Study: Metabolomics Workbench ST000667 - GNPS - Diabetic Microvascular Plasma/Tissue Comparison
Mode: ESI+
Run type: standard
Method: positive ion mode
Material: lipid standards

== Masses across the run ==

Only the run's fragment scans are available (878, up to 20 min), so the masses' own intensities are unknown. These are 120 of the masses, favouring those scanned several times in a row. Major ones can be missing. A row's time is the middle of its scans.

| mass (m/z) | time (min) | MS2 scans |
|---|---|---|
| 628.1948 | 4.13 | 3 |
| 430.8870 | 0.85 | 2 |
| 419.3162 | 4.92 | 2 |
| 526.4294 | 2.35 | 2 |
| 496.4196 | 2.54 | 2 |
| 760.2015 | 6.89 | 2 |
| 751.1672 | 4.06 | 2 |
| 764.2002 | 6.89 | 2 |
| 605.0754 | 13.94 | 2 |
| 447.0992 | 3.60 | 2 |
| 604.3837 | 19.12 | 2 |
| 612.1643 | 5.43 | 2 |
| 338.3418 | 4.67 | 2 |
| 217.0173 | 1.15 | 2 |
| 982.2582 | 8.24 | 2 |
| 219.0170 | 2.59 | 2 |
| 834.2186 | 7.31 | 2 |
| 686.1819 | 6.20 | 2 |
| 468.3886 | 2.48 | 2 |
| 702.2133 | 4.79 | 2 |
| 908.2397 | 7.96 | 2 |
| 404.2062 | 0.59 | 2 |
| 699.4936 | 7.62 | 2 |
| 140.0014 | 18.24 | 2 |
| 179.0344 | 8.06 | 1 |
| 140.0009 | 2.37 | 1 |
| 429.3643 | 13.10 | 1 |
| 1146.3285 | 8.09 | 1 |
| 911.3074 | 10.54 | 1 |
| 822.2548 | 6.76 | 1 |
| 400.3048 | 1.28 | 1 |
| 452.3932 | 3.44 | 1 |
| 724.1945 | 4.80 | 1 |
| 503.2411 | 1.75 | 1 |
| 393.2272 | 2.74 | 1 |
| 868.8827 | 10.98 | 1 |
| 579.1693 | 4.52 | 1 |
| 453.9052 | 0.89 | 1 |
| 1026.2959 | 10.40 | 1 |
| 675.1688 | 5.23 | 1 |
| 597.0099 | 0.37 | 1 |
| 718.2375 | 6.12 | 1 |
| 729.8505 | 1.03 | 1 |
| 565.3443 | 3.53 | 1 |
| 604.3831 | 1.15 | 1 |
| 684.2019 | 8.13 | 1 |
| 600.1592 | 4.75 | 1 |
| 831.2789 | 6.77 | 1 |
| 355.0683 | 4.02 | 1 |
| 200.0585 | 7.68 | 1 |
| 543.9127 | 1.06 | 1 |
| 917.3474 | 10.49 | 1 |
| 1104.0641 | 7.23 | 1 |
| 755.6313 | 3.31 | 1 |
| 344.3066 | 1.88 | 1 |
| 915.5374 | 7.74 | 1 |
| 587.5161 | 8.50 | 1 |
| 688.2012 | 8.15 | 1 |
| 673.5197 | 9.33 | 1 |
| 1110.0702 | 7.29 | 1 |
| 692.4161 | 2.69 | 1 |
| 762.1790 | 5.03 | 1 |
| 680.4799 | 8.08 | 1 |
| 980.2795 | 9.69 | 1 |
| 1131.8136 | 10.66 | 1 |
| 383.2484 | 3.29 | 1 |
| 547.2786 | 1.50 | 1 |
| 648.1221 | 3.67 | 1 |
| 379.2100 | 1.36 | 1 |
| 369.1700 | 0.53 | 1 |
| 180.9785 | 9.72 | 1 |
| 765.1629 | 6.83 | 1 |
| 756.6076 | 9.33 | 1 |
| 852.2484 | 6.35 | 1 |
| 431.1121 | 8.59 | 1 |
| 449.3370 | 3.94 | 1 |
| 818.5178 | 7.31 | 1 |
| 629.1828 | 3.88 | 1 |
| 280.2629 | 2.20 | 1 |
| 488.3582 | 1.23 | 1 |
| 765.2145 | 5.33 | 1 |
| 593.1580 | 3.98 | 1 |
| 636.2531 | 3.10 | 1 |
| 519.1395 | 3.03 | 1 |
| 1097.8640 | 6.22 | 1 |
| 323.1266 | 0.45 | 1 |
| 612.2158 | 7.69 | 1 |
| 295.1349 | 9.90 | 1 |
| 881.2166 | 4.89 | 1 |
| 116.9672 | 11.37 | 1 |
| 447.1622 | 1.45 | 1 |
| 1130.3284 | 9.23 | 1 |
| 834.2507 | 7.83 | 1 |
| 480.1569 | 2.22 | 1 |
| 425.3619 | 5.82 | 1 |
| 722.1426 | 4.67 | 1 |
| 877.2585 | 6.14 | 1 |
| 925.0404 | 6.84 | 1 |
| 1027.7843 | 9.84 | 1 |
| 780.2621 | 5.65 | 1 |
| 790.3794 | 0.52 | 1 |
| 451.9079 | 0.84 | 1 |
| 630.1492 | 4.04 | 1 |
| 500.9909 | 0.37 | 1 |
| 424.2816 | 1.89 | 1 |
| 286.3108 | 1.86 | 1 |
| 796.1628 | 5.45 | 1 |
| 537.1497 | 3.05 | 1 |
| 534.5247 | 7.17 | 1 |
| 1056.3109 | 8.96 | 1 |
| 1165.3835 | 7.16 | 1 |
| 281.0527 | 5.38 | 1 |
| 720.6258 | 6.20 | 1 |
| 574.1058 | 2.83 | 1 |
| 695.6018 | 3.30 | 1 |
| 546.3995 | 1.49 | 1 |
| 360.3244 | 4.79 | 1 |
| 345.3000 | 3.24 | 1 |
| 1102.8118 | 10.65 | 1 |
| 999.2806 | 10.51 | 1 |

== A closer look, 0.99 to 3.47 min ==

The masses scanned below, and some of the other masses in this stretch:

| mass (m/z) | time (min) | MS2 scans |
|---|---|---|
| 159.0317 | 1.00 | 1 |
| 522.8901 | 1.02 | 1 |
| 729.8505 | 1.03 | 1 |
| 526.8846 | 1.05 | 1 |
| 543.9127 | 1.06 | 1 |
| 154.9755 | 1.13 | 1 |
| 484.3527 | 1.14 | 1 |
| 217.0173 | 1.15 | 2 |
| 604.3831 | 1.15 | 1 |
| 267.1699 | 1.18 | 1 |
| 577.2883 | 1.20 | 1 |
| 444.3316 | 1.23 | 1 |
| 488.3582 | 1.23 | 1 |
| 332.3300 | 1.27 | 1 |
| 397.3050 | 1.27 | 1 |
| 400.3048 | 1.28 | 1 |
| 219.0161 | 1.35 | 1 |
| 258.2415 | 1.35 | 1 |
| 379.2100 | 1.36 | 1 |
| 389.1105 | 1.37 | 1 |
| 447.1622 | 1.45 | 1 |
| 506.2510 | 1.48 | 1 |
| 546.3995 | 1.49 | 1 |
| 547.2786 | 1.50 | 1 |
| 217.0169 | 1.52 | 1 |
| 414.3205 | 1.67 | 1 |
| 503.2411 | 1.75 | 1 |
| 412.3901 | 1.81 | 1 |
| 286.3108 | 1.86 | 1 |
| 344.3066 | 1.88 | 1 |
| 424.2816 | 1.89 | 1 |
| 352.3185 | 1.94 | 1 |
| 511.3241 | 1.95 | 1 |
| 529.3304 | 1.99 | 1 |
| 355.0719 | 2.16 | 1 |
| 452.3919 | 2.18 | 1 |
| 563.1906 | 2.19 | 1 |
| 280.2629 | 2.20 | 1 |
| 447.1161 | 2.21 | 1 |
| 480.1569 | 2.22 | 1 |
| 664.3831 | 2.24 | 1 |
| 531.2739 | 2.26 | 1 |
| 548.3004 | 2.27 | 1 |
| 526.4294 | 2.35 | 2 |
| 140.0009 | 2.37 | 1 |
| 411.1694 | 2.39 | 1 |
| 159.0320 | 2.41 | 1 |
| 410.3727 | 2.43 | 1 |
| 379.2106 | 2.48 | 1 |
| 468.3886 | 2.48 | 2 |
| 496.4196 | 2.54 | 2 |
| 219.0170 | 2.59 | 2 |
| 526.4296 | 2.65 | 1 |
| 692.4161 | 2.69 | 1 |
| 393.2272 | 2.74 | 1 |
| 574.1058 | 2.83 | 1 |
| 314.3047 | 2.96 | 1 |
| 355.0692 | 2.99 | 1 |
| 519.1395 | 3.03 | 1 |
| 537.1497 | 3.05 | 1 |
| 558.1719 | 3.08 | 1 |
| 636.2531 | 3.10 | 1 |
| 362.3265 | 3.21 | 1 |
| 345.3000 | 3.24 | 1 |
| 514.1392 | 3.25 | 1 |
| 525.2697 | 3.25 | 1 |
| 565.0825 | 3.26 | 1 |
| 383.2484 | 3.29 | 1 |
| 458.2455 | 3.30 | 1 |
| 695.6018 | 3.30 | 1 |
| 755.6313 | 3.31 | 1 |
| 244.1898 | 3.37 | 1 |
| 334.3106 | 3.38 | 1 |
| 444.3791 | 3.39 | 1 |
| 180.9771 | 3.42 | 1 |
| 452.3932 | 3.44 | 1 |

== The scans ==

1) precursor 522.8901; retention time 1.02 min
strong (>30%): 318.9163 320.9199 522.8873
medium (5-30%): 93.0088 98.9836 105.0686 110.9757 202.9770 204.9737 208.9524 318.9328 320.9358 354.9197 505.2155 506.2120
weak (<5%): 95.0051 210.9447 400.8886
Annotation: Likely inorganic or metal-containing ion. (p = 0.80)

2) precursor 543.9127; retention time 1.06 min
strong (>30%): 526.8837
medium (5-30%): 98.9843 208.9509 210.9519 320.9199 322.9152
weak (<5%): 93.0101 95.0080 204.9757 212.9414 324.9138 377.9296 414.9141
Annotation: Likely inorganic or metal-containing ion. (p = 0.80)

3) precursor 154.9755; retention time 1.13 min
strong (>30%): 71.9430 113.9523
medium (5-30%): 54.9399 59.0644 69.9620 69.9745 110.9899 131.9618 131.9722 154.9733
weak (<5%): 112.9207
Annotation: Likely inorganic or metal-containing ion. (p = 0.80)

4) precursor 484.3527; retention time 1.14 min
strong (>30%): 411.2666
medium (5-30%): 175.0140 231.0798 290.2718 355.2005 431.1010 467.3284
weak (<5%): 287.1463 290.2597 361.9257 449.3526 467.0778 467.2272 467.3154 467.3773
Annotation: Mass differences fit NH3 to 467.3284. Formula candidates: C27H51NO4P+ 0.64; C29H46N3O3+ 0.30. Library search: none.

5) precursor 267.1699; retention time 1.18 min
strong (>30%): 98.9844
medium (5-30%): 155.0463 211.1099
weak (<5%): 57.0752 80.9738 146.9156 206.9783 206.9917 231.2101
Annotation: [M+H]+ of C12H27O4P, probably Tributyl phosphate, CCCCOP(=O)(OCCCC)OCCCC. (p = 0.78). Likely class: Organic phosphoric acids and derivatives.
Structure candidates for C12H27O4P [M+H]+, most likely first: Tributyl phosphate, CCCCOP(=O)(OCCCC)OCCCC: 0.78; Triisobutyl phosphate, CC(C)COP(=O)(OCC(C)C)OCC(C)C: 0.06; other: 0.16

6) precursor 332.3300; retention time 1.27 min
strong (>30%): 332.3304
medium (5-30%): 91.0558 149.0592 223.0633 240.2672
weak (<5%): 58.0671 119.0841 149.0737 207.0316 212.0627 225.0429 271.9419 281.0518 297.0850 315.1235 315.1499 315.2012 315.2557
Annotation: [M]+ of C23H42N; a weak lead is Benzyl-dimethyl-tetradecylammonium, CCCCCCCCCCCCCC[N+](C)(C)Cc1ccccc1 or something close to it.

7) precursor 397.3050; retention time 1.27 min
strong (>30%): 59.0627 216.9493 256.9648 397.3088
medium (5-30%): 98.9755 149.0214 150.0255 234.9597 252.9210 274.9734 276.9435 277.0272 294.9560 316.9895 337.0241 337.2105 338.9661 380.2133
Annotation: Best ion formula, uncertain: C22H41N2O4+. This ion alone may not settle the call. Some main peaks are unassigned, so the spectrum may be mixed.

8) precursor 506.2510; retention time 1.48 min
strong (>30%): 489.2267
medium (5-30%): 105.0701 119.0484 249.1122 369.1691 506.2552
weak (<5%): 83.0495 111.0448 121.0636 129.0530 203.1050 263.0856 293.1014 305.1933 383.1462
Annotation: Mass differences fit NH3 to 489.2267. Best ion formula, uncertain: C30H36NO6+. (p = 0.57)

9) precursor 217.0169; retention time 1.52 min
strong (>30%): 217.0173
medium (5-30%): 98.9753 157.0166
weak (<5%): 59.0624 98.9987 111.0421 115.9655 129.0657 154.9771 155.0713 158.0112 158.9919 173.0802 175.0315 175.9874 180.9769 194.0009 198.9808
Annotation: Likely metal adduct ion. (p = 0.62)

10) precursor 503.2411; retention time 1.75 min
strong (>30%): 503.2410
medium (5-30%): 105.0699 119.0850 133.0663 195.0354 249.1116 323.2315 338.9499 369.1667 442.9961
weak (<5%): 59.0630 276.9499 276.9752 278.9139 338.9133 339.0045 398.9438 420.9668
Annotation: Formula candidates: C24H40O9P+ 0.14. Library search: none.

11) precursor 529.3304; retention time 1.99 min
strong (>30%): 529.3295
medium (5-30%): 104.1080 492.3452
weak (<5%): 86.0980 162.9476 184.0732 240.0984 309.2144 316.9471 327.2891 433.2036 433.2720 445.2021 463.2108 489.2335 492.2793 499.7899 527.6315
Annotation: Small ions: 104.1080 C5H14NO+, 86.0980 C5H12N+. Formula: undetermined. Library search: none.

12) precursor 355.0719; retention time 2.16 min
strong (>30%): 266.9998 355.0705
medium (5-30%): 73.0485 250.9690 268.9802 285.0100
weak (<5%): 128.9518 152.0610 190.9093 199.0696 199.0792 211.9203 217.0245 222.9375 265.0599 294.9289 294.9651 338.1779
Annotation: Likely siloxane background ion. (p = 0.95)

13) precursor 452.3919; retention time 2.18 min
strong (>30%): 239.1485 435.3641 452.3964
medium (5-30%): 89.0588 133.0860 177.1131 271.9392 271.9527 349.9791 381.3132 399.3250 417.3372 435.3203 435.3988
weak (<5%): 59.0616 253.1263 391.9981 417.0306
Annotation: Mass differences fit NH3 to 435.3641. Small ions: 89.0588 C4H9O2+. Formula: undetermined. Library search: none.

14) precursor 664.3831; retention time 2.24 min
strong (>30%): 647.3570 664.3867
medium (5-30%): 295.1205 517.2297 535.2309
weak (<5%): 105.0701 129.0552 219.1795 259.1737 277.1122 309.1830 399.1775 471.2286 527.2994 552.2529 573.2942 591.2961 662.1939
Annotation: Mass differences fit NH3 to 647.3570. Formula candidates: C31H58N3O10S+ 0.12. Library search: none.

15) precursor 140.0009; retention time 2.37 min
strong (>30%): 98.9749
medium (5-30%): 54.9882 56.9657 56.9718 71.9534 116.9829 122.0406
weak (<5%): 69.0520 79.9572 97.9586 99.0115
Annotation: Likely inorganic or metal-containing ion. (p = 0.80)

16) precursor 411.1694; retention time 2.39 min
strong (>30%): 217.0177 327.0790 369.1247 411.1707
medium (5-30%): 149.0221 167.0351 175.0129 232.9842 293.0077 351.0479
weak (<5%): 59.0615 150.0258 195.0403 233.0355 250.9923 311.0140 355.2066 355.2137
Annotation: Mass differences fit C3H6 to 369.1247. Best ion formula, uncertain: C24H28O4P+.

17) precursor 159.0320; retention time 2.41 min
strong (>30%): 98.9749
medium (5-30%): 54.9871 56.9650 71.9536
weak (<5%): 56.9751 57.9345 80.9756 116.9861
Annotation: Likely inorganic or metal-containing ion. (p = 0.80)

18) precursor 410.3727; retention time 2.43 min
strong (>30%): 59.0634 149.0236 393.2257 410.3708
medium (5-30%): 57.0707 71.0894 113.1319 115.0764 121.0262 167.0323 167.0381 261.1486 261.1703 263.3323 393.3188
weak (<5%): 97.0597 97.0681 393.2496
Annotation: Small ions: 113.1319 C8H17+, 57.0707 C4H9+. Formula: undetermined. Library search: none.

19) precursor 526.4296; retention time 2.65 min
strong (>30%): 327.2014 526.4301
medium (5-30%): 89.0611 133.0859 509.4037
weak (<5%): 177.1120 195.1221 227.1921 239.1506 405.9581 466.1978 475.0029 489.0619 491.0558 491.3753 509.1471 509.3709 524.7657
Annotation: Mass differences fit NH3 to 509.4037. Ion C27H60NO8+, likely [M+NH4]+ of C27H56O8; structure open. (p = 0.88) Likely class: Organooxygen compounds.

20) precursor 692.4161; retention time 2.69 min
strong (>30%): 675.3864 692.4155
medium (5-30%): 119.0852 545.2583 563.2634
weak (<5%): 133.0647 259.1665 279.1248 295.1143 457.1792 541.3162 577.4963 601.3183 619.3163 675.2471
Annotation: Mass differences fit NH3 to 675.3864. Formula candidates: C36H58N3O10+ 0.13. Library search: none.

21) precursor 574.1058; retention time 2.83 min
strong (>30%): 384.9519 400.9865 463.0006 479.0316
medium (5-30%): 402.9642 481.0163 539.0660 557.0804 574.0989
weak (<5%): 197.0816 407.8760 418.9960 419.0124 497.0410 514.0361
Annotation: Mass differences fit NH3 to 557.0804, H2O + NH3 to 539.0660. Formula: undetermined. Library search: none.

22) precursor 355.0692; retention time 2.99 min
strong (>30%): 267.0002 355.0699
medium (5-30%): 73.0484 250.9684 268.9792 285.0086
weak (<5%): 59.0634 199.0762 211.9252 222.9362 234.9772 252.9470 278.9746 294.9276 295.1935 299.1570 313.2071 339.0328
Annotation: Likely siloxane background ion. (p = 0.95)

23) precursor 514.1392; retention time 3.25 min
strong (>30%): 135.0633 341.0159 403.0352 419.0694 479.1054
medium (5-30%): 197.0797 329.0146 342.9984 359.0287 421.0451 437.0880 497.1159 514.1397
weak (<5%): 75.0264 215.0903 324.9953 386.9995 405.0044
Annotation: Mass differences fit NH3 to 497.1159, H2O + NH3 to 479.1054. Formula: undetermined. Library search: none.

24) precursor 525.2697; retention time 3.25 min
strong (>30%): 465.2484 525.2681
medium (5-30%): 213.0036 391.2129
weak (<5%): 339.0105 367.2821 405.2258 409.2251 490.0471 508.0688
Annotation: Mass differences fit C2H4O2 to 465.2484. Formula candidates: C27H41O10+ 0.18. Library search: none.

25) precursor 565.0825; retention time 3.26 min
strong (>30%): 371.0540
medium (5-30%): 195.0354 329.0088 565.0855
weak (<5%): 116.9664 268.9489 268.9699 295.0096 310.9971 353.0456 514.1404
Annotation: Formula candidates: C16H27N2O16P2+ 0.18. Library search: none.

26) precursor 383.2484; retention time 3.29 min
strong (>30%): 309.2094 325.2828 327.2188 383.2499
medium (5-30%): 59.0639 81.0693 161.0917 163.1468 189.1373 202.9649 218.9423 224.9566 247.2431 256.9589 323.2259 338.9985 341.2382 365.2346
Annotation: Mass differences fit C2H2O to 341.2382, C2H4O2 to 323.2259. Formula: undetermined. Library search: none.

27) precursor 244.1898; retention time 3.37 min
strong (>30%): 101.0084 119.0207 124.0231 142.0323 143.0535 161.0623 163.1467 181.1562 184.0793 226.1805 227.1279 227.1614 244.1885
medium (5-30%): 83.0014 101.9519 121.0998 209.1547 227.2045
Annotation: Mass differences fit H2O to 226.1805, H2O + NH3 to 209.1547. Best ion formula, uncertain: C13H26NO3+. A better scan would help confirm this. Some main peaks are unassigned, so the spectrum may be mixed.

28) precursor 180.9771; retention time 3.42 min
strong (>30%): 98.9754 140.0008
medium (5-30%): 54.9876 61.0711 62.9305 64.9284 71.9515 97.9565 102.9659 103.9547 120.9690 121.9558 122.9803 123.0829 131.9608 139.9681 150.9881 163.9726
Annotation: Likely inorganic or metal-containing ion. (p = 0.80)

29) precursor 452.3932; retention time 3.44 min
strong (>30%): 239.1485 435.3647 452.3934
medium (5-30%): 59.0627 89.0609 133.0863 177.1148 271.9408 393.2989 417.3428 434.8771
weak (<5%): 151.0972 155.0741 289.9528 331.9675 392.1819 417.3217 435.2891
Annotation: Mass differences fit NH3 to 435.3647. [M+NH4]+ of C24H50O6; a weak lead is CCCCCCCCCCCCCCOCCOCCOCCOCCOCCO or something close to it. (p = 0.50). Likely class: Organooxygen compounds.
Structure candidates for C24H50O6 [M+NH4]+, most likely first: CCCCCCCCCCCCCCOCCOCCOCCOCCOCCO: 0.43; CCCCCCCCCCCCC(C)OCCOCCOCCOCCOCCO (in silico): 0.05; other: 0.52

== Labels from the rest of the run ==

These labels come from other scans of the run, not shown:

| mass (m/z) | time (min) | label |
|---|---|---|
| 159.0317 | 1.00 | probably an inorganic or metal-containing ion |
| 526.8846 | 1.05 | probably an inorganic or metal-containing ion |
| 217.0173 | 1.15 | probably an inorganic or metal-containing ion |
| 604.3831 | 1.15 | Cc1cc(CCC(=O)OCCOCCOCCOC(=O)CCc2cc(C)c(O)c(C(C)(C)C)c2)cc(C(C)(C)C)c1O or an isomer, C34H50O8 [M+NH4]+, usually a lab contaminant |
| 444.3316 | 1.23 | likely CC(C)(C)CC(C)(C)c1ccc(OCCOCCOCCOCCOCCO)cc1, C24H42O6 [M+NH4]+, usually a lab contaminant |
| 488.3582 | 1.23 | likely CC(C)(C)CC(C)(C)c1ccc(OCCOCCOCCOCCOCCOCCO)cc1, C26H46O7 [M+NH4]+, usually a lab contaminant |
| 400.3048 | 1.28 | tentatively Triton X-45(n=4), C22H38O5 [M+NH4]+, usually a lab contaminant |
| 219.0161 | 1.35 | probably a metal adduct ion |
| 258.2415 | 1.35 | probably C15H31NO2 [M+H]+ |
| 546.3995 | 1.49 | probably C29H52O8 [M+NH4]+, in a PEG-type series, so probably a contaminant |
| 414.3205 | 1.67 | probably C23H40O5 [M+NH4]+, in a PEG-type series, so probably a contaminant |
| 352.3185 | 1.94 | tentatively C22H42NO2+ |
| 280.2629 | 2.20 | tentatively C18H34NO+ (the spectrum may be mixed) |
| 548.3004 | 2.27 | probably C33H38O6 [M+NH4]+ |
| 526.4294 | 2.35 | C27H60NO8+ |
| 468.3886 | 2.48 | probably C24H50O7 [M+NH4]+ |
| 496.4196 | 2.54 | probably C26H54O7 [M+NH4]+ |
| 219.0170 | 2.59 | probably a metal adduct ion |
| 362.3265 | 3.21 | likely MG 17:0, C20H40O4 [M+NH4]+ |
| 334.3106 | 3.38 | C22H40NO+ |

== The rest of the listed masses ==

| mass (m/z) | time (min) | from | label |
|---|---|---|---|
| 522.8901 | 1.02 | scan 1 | probably an inorganic or metal-containing ion |
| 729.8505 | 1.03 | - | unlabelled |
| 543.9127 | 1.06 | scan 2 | probably an inorganic or metal-containing ion |
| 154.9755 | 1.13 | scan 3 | probably an inorganic or metal-containing ion |
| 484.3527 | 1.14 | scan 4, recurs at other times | unlabelled (perhaps background, or a peak's tail) |
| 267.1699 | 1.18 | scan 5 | likely Tributyl phosphate, C12H27O4P [M+H]+, usually a lab contaminant |
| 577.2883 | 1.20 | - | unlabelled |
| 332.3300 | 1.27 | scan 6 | tentatively Benzyl-dimethyl-tetradecylammonium or an isomer, C23H42N [M]+, usually a lab contaminant |
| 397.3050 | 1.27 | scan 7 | tentatively C22H41N2O4+ (the spectrum may be mixed) |
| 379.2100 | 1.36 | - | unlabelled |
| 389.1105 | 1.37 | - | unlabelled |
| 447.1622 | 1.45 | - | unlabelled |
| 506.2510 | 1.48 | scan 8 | tentatively C30H36NO6+ |
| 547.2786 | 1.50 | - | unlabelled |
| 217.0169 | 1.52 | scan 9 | probably a metal adduct ion |
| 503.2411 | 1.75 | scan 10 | unlabelled |
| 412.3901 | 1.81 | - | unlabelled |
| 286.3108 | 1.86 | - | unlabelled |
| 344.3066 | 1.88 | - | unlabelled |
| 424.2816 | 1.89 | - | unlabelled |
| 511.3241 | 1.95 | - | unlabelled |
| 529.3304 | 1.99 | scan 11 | unlabelled |
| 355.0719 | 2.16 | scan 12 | probably a siloxane background ion |
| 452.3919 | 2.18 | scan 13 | unlabelled |
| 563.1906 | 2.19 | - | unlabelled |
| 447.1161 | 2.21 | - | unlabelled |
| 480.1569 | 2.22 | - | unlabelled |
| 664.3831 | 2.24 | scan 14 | unlabelled |
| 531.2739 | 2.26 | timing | probably [M+H]+ of the molecule that gives 548.3004 (C33H38O6) |
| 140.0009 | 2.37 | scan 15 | probably an inorganic or metal-containing ion |
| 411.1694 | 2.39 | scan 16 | tentatively C24H28O4P+ |
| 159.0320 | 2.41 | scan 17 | probably an inorganic or metal-containing ion |
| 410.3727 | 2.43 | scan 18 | unlabelled |
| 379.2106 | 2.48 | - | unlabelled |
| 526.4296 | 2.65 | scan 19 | probably C27H56O8 [M+NH4]+ |
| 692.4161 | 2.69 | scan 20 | unlabelled |
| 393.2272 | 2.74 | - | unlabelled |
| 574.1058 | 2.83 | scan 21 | unlabelled |
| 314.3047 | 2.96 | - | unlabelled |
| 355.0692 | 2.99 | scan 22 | probably a siloxane background ion |
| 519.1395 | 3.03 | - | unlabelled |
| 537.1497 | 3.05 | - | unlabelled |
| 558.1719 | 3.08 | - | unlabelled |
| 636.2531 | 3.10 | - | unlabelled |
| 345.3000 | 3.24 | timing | probably [M+H]+ of the molecule that gives 362.3265 (likely MG 17:0) |
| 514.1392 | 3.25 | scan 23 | unlabelled |
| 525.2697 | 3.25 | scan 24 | unlabelled |
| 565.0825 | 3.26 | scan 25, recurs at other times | unlabelled (perhaps background, or a peak's tail) |
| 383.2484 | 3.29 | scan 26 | unlabelled |
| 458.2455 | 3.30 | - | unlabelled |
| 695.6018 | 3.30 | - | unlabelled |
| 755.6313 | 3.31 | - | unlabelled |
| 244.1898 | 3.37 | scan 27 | tentatively C13H26NO3+ (the spectrum may be mixed) |
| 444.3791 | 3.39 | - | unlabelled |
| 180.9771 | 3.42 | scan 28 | probably an inorganic or metal-containing ion |
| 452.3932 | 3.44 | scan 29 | tentatively CCCCCCCCCCCCCCOCCOCCOCCOCCOCCO or an isomer, C24H50O6 [M+NH4]+, usually a lab contaminant |

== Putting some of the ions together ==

- At 2.27 min, 2 masses probably come from one molecule, C33H38O6: 548.3004 [M+NH4]+ and 531.2739 [M+H]+.
- At 3.21 min, 2 masses probably come from one molecule, likely MG 17:0 (C20H40O4): 362.3265 [M+NH4]+ and 345.3000 [M+H]+.